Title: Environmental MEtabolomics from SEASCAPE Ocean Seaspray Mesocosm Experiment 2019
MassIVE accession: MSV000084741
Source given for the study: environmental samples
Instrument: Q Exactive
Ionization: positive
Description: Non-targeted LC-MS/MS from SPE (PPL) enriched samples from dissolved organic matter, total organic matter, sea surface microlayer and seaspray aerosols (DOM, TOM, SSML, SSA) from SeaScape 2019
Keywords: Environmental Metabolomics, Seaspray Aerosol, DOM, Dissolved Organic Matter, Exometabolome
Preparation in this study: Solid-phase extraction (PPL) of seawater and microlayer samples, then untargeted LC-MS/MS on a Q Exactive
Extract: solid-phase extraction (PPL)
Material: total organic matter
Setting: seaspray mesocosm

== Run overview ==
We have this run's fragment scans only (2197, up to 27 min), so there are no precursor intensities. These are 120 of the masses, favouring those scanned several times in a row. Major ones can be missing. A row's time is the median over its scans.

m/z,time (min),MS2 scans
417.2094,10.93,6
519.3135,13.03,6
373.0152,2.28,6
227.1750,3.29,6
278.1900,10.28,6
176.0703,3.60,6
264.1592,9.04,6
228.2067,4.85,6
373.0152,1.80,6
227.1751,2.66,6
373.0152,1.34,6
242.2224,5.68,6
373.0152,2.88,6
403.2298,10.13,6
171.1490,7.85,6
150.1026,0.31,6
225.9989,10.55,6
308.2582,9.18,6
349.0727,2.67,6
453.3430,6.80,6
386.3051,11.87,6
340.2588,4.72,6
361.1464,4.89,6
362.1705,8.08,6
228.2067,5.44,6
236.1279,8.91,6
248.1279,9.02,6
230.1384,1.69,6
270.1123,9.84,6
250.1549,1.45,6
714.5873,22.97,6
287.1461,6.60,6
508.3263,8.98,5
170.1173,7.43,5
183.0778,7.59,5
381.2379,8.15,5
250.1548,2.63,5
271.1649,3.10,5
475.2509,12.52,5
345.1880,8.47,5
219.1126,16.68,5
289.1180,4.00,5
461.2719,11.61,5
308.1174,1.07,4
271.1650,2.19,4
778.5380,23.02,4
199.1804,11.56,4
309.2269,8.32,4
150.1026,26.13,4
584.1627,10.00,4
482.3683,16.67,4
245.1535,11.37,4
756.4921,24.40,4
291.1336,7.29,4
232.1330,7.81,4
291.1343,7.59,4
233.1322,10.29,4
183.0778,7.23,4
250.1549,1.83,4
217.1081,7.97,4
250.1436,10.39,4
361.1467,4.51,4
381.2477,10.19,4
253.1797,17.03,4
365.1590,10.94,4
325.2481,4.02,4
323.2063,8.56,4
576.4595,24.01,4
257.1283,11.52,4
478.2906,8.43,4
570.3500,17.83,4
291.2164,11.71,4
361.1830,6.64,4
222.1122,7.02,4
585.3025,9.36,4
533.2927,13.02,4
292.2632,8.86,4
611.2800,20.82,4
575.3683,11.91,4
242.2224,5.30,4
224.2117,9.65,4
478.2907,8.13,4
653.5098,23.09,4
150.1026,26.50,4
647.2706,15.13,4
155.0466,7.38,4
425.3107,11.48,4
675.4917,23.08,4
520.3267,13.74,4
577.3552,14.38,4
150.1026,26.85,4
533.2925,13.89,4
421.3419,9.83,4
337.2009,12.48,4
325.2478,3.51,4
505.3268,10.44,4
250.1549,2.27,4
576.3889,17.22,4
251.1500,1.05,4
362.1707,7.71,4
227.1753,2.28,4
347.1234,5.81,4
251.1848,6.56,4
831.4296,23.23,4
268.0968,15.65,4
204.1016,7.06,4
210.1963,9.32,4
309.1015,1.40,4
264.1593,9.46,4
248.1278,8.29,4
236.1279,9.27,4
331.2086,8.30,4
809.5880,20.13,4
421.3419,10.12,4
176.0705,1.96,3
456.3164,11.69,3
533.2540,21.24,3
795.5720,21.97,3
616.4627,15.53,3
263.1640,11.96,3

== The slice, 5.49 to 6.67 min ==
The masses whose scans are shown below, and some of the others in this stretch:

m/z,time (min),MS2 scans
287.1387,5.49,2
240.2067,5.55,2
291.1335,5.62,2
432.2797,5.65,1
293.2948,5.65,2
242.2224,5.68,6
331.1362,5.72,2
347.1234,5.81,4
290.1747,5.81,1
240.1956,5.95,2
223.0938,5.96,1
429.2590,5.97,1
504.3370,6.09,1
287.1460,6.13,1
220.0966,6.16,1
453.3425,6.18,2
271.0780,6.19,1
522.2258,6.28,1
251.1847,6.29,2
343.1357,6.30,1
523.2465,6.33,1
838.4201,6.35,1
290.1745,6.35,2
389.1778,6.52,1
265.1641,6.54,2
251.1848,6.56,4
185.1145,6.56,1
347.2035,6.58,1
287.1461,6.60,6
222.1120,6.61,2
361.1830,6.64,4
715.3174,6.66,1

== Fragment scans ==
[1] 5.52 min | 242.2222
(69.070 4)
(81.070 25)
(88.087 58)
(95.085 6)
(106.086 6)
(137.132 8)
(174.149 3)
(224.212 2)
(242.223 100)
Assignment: Ion formula probably C13H28N3O+. (p = 0.78).
Fragment ions: 69.070 C5H9+; 81.070 C6H9+; 88.087 C3H10N3+; 95.085 C7H11+; 137.132 C10H17+; 224.212 C13H26N3+ (H2O lost); 242.223 C13H28N3O+ (precursor)

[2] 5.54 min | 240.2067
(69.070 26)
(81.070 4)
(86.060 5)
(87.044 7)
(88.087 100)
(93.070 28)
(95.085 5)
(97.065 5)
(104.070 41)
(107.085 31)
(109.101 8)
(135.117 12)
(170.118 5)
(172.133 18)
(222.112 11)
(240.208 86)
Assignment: Fragments with one fitting formula: 135.117 C10H15+, 109.101 C8H13+, 107.085 C8H11+, 93.070 C7H9+, 88.087 C3H10N3+, 69.070 C5H9+.

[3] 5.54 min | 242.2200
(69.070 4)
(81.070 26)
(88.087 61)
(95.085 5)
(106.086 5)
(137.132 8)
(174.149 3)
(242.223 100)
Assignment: Ion formula probably C13H28N3O+. (p = 0.73).
Fragment ions: 69.070 C5H9+; 81.070 C6H9+; 88.087 C3H10N3+; 95.085 C7H11+; 137.132 C10H17+; 242.223 C13H28N3O+ (precursor)

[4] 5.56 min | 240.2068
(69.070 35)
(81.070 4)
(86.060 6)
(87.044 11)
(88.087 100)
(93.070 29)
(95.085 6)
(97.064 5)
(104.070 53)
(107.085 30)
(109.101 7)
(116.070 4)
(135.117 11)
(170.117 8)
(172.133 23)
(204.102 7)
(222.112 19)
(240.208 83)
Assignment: Fragments with one fitting formula: 135.117 C10H15+, 109.101 C8H13+, 107.085 C8H11+, 97.064 C6H9O+, 95.085 C7H11+, 93.070 C7H9+, 88.087 C3H10N3+, 86.060 C4H8NO+, 69.070 C5H9+.

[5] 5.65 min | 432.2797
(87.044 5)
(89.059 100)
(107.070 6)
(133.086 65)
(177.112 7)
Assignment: Likely Nonaethylene glycol, OCCOCCOCCOCCOCCOCCOCCOCCOCCO (C18H38O10, [M+NH4]+). (p = 0.86). Class: Organooxygen compounds.
Fragment ions: 87.044 C4H7O2+; 89.059 C4H9O2+ (piece *CCOCCO); 107.070 C4H11O3+ (piece *OCCOCCO); 133.086 C6H13O3+ (piece *CCOCCOCCO); 177.112 C8H17O4+ (piece *CCOCCOCCOCCO)
Ranked candidates for C18H38O10 [M+NH4]+: 0.86 Nonaethylene glycol, OCCOCCOCCOCCOCCOCCOCCOCCOCCO; 0.14 something else

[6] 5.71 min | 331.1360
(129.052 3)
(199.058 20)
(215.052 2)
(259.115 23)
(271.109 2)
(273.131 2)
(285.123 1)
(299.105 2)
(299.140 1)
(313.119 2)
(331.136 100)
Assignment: Ion C13H24NaO8+, likely [M+Na]+ of C13H24O8; structure open. (p = 0.80).
Fragment ions: 129.052 C4H10NaO3+; 199.058 C7H12NaO5+; 215.052 C7H12NaO6+; 259.115 C10H20NaO6+ (C3H4O2 lost); 273.131 C11H22NaO6+ (C2H2O2 lost); 331.136 C13H24NaO8+ (precursor)

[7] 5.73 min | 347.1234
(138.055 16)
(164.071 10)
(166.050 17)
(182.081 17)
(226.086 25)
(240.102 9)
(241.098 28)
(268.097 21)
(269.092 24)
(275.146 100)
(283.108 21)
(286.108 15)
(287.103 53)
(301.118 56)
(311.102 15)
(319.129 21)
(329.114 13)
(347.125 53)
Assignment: Ion C17H19N2O6+, likely [M+H]+ of C17H18N2O6; structure open. (p = 0.77).
Fragment ions: 138.055 C7H8NO2+; 164.071 C9H10NO2+; 166.050 C8H8NO3+; 182.081 C9H12NO3+; 226.086 C14H12NO2+; 240.102 C15H14NO2+; 241.098 C14H13N2O2+; 268.097 C16H14NO3+ (CH5NO3 lost); 269.092 C15H13N2O3+ (C2H6O3 lost); 283.108 C16H15N2O3+ (CH2O2 + H2O lost); 286.108 C16H16NO4+ (CH3NO2 lost); 287.103 C15H15N2O4+ (C2H4O2 lost); 301.118 C16H17N2O4+ (CH2O2 lost); 311.102 C17H15N2O4+ (2 H2O lost); 319.129 C16H19N2O5+ (CO lost); 347.125 C17H19N2O6+ (precursor)
Ranked candidates for C17H18N2O6 [M+H]+: 0.07 O=Cc1cc(CCC(=O)O)c(Cc2[nH]c(C=O)cc2CCC(=O)O)[nH]1; 0.04 Miraxanthin V, O=C(O)C1=CC(=CC=NCCc2ccc(O)c(O)c2)CC(C(=O)O)N1; 0.89 something else

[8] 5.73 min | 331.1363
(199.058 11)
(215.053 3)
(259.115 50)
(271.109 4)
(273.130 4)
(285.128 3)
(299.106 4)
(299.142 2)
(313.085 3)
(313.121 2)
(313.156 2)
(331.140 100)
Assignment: Tentative formulas, best first: C19H23O3S+ 0.30.

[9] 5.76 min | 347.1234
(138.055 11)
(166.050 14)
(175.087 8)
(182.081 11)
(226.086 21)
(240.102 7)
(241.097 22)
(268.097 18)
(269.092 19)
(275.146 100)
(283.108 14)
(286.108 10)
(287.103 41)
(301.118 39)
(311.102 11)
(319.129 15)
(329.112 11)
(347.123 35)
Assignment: Ion C17H19N2O6+, likely [M+H]+ of C17H18N2O6; structure open. (p = 0.78).
Fragment ions: 138.055 C7H8NO2+; 166.050 C8H8NO3+; 175.087 C10H11N2O+; 182.081 C9H12NO3+; 226.086 C14H12NO2+; 240.102 C15H14NO2+; 241.097 C14H13N2O2+; 268.097 C16H14NO3+ (CH5NO3 lost); 269.092 C15H13N2O3+ (C2H6O3 lost); 283.108 C16H15N2O3+ (CH2O2 + H2O lost); 286.108 C16H16NO4+ (CH3NO2 lost); 287.103 C15H15N2O4+ (C2H4O2 lost); 301.118 C16H17N2O4+ (CH2O2 lost); 311.102 C17H15N2O4+ (2 H2O lost); 319.129 C16H19N2O5+ (CO lost); 329.112 C17H17N2O5+ (H2O lost); 347.123 C17H19N2O6+ (precursor)
Ranked candidates for C17H18N2O6 [M+H]+: 0.28 O=Cc1cc(CCC(=O)O)c(Cc2[nH]c(C=O)cc2CCC(=O)O)[nH]1; 0.72 something else

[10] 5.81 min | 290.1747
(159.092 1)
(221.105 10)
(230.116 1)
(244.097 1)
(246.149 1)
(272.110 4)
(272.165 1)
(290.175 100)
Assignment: Ion formula probably C17H24NO3+. (p = 0.88).
Fragment ions: 221.105 C12H15NO3+•; 230.116 C14H16NO2+ (C3H8O lost); 246.149 C15H20NO2+ (C2H4O lost); 272.165 C17H22NO2+ (H2O lost); 290.175 C17H24NO3+ (precursor)

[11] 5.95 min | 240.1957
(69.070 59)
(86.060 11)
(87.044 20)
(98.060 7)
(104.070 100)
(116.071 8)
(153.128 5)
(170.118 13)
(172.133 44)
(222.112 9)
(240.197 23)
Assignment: Ion C14H26NO2+, likely [M+H]+ of C14H25NO2; structure open. (p = 0.85).
Fragment ions: 69.070 C5H9+; 86.060 C4H8NO+; 87.044 C4H7O2+; 98.060 C5H8NO+; 104.070 C4H10NO2+; 116.071 C5H10NO2+; 153.128 C10H17O+ (C4H9NO lost); 170.118 C9H16NO2+ (C5H10 lost); 172.133 C9H18NO2+ (C5H8 lost); 240.197 C14H26NO2+ (precursor)
Ranked candidates for C14H25NO2 [M+H]+: 0.11 CC(C)=CCN(CC=C(C)C)CCCC(=O)O (in silico); 0.89 something else

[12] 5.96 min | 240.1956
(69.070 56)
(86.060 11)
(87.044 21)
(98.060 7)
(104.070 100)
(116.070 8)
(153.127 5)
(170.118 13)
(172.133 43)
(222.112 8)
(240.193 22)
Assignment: Ion C14H26NO2+, likely [M+H]+ of C14H25NO2; structure open. (p = 0.85).
Fragment ions: 69.070 C5H9+; 86.060 C4H8NO+; 87.044 C4H7O2+; 98.060 C5H8NO+; 104.070 C4H10NO2+; 116.070 C5H10NO2+; 153.127 C10H17O+ (C4H9NO lost); 170.118 C9H16NO2+ (C5H10 lost); 172.133 C9H18NO2+ (C5H8 lost); 240.193 C14H26NO2+ (precursor)
Ranked candidates for C14H25NO2 [M+H]+: 0.11 CC(C)=CCN(CC=C(C)C)CCCC(=O)O (in silico); 0.89 something else

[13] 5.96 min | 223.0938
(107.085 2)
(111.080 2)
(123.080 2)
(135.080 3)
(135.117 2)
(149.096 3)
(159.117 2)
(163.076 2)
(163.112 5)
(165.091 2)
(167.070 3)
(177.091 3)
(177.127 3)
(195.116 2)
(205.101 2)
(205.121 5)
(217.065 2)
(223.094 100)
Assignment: Ion formula probably C10H16NaO4+.

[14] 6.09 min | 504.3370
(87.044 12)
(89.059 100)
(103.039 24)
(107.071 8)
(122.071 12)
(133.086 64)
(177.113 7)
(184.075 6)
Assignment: Ion C22H50NO11+, likely [M+NH4]+ of C22H46O11; structure open. (p = 0.86). Class: Organooxygen compounds.
Fragment ions: 87.044 C4H7O2+; 89.059 C4H9O2+; 103.039 C4H7O3+; 107.071 C4H11O3+; 133.086 C6H13O3+; 184.075 C12H10NO+
Ranked candidates for C22H46O11 [M+NH4]+: 0.10 CCOCCOCCOCCOCCOCCOCCOCCOCCOCCOCCO; 0.07 OCCOCCOCCOCCOCCCCOCCOCCOCCOCCOCCO; 0.83 something else

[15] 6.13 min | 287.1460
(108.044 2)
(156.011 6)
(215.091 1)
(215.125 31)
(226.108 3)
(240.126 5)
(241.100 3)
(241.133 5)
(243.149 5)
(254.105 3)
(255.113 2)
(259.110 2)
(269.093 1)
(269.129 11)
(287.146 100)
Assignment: Ion formula probably C12H24NaO6+.

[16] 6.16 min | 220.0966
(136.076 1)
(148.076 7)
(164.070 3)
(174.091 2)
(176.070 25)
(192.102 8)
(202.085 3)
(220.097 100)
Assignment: Ion formula C12H14NO3+; adduct and structure open. (p = 1.00).
Fragment ions: 136.076 C8H10NO+ (C4H4O2 lost); 148.076 C9H10NO+ (C3H4O2 lost); 164.070 C9H10NO2+ (C3H4O lost); 174.091 C11H12NO+ (CH2O2 lost); 176.070 C10H10NO2+ (C2H4O lost); 192.102 C11H14NO2+ (CO lost); 202.085 C12H12NO2+ (H2O lost); 220.097 C12H14NO3+ (precursor)

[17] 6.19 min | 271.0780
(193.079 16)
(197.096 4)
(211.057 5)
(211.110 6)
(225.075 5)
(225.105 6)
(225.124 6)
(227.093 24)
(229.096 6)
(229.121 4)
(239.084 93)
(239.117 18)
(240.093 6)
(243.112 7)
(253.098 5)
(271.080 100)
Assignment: Ion formula probably C10H16NaO7+. A better scan would help confirm this.

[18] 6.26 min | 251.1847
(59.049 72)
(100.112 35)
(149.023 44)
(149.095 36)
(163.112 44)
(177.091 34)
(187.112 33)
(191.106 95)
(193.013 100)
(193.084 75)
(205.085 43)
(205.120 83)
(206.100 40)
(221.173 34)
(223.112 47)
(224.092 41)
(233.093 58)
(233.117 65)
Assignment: Ion formula probably C12H27O5+.

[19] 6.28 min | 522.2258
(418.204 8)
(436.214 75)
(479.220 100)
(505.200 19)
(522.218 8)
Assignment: Neutral losses: NH3 to 505.200, HNCO to 479.220.

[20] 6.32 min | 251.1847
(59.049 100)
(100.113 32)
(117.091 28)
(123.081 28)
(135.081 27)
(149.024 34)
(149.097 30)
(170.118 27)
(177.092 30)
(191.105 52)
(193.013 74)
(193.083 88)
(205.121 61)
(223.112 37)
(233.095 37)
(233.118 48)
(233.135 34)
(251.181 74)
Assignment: Ion formula C12H27O5+; adduct and structure open. A better scan would help confirm this.

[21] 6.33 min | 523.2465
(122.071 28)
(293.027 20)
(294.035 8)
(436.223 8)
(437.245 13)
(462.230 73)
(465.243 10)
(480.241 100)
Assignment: Neutral losses: HNCO to 480.241, C3H2O3 to 437.245. Fragments with one fitting formula: 122.071 C6H8N3+.

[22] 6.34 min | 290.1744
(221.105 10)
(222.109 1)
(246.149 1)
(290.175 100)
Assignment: Ion formula probably C17H24NO3+. (p = 0.83).
Fragment ions: 221.105 C12H15NO3+•; 246.149 C15H20NO2+ (C2H4O lost); 290.175 C17H24NO3+ (precursor)

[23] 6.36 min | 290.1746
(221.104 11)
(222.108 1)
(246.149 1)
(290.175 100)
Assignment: Ion formula probably C17H24NO3+. (p = 0.83).
Fragment ions: 221.104 C12H15NO3+•; 246.149 C15H20NO2+ (C2H4O lost); 290.175 C17H24NO3+ (precursor)

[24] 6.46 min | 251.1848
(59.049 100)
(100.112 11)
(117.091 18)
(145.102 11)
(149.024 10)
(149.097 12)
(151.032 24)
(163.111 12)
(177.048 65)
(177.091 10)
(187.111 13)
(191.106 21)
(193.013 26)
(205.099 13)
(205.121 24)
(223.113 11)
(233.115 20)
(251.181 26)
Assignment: Ion formula probably C12H27O5+.

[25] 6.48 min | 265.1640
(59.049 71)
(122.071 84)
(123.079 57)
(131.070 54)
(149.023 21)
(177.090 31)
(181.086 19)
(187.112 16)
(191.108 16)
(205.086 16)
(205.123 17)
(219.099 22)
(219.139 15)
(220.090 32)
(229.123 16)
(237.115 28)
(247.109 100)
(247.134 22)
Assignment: Ion C12H25O6+, likely [M+H]+ of C12H24O6; structure open.

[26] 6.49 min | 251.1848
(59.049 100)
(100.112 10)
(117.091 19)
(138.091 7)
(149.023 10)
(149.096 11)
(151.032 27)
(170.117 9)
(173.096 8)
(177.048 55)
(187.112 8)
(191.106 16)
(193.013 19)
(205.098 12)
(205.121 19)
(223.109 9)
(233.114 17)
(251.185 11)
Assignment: Ion formula C12H27O5+; adduct and structure open. A better scan would help confirm this.

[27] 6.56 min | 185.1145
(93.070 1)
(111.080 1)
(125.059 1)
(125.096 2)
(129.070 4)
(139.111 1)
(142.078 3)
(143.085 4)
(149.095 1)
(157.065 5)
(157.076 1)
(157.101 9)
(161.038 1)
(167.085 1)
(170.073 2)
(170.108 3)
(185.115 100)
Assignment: Fragments with one fitting formula: 125.059 C7H9O2+, 111.080 C7H11O+.

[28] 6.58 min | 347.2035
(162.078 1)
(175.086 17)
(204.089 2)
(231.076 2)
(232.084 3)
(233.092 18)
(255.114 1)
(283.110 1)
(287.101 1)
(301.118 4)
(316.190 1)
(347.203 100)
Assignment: Ion formula probably C15H32NaO7+. This ion alone may not settle the call.

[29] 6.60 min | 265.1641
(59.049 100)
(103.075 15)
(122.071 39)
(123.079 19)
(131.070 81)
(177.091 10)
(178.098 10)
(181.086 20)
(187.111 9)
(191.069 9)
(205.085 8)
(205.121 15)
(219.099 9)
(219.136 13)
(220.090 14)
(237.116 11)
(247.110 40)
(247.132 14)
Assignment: Ion C12H25O6+, likely [M+H]+ of C12H24O6; structure open. (p = 0.74).
Fragment ions: 59.049 C3H7O+; 103.075 C5H11O2+; 131.070 C6H11O3+; 177.091 C11H13O2+; 178.098 C11H14O2+•; 181.086 C10H13O3+
Ranked candidates for C12H24O6 [M+H]+: 0.19 18-Crown-6, C1COCCOCCOCCOCCOCCO1; 0.81 something else

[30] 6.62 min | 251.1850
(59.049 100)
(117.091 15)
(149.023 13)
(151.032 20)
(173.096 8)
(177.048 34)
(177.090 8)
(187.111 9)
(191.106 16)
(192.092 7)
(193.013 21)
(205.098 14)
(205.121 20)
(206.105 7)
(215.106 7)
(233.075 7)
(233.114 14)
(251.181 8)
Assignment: Ion formula probably C12H27O5+.

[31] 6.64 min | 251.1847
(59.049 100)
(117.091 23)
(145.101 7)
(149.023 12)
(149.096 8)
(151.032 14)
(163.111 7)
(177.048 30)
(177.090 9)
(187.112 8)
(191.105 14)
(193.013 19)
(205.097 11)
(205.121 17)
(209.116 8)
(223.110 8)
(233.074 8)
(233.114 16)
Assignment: Tentatively Tetrapropylene glycol, CC(O)COC(C)COC(C)COC(C)CO (C12H26O5, [M+H]+).

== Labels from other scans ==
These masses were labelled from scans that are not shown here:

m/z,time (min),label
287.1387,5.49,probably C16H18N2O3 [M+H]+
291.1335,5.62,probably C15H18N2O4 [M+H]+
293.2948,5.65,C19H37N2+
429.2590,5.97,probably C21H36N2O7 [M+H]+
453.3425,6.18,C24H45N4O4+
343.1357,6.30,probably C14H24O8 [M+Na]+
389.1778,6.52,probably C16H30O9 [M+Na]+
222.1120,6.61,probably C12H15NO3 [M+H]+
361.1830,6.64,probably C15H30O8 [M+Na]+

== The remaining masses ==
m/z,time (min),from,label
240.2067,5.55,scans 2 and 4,unlabelled
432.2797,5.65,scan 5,"likely Nonaethylene glycol, C18H38O10 [M+NH4]+, usually a lab contaminant"
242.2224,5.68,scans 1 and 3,tentatively C13H28N3O+
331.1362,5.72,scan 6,probably C13H24O8 [M+Na]+
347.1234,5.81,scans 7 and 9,probably C17H18N2O6 [M+H]+
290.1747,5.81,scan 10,tentatively C17H24NO3+
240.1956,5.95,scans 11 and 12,probably C14H25NO2 [M+H]+
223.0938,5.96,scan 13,tentatively C10H16NaO4+
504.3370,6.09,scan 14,probably C22H46O11 [M+NH4]+
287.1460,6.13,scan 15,tentatively C12H24NaO6+
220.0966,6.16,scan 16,C12H14NO3+
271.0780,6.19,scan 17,tentatively C10H16NaO7+
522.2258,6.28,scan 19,unlabelled
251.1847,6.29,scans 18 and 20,tentatively C12H27O5+
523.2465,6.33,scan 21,unlabelled
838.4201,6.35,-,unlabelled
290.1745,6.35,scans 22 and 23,tentatively C17H24NO3+
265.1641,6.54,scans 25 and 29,probably C12H24O6 [M+H]+
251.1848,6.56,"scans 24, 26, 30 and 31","tentatively Tetrapropylene glycol, C12H26O5 [M+H]+, usually a lab contaminant"
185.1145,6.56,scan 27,unlabelled
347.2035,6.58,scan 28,tentatively C15H32NaO7+
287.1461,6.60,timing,probably [M+Na]+ of the molecule that gives 265.1641 (C12H24O6)
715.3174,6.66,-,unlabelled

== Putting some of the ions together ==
- At 6.54 min, 2 masses probably come from one molecule, C12H24O6: 265.1641 [M+H]+ and 287.1461 [M+Na]+.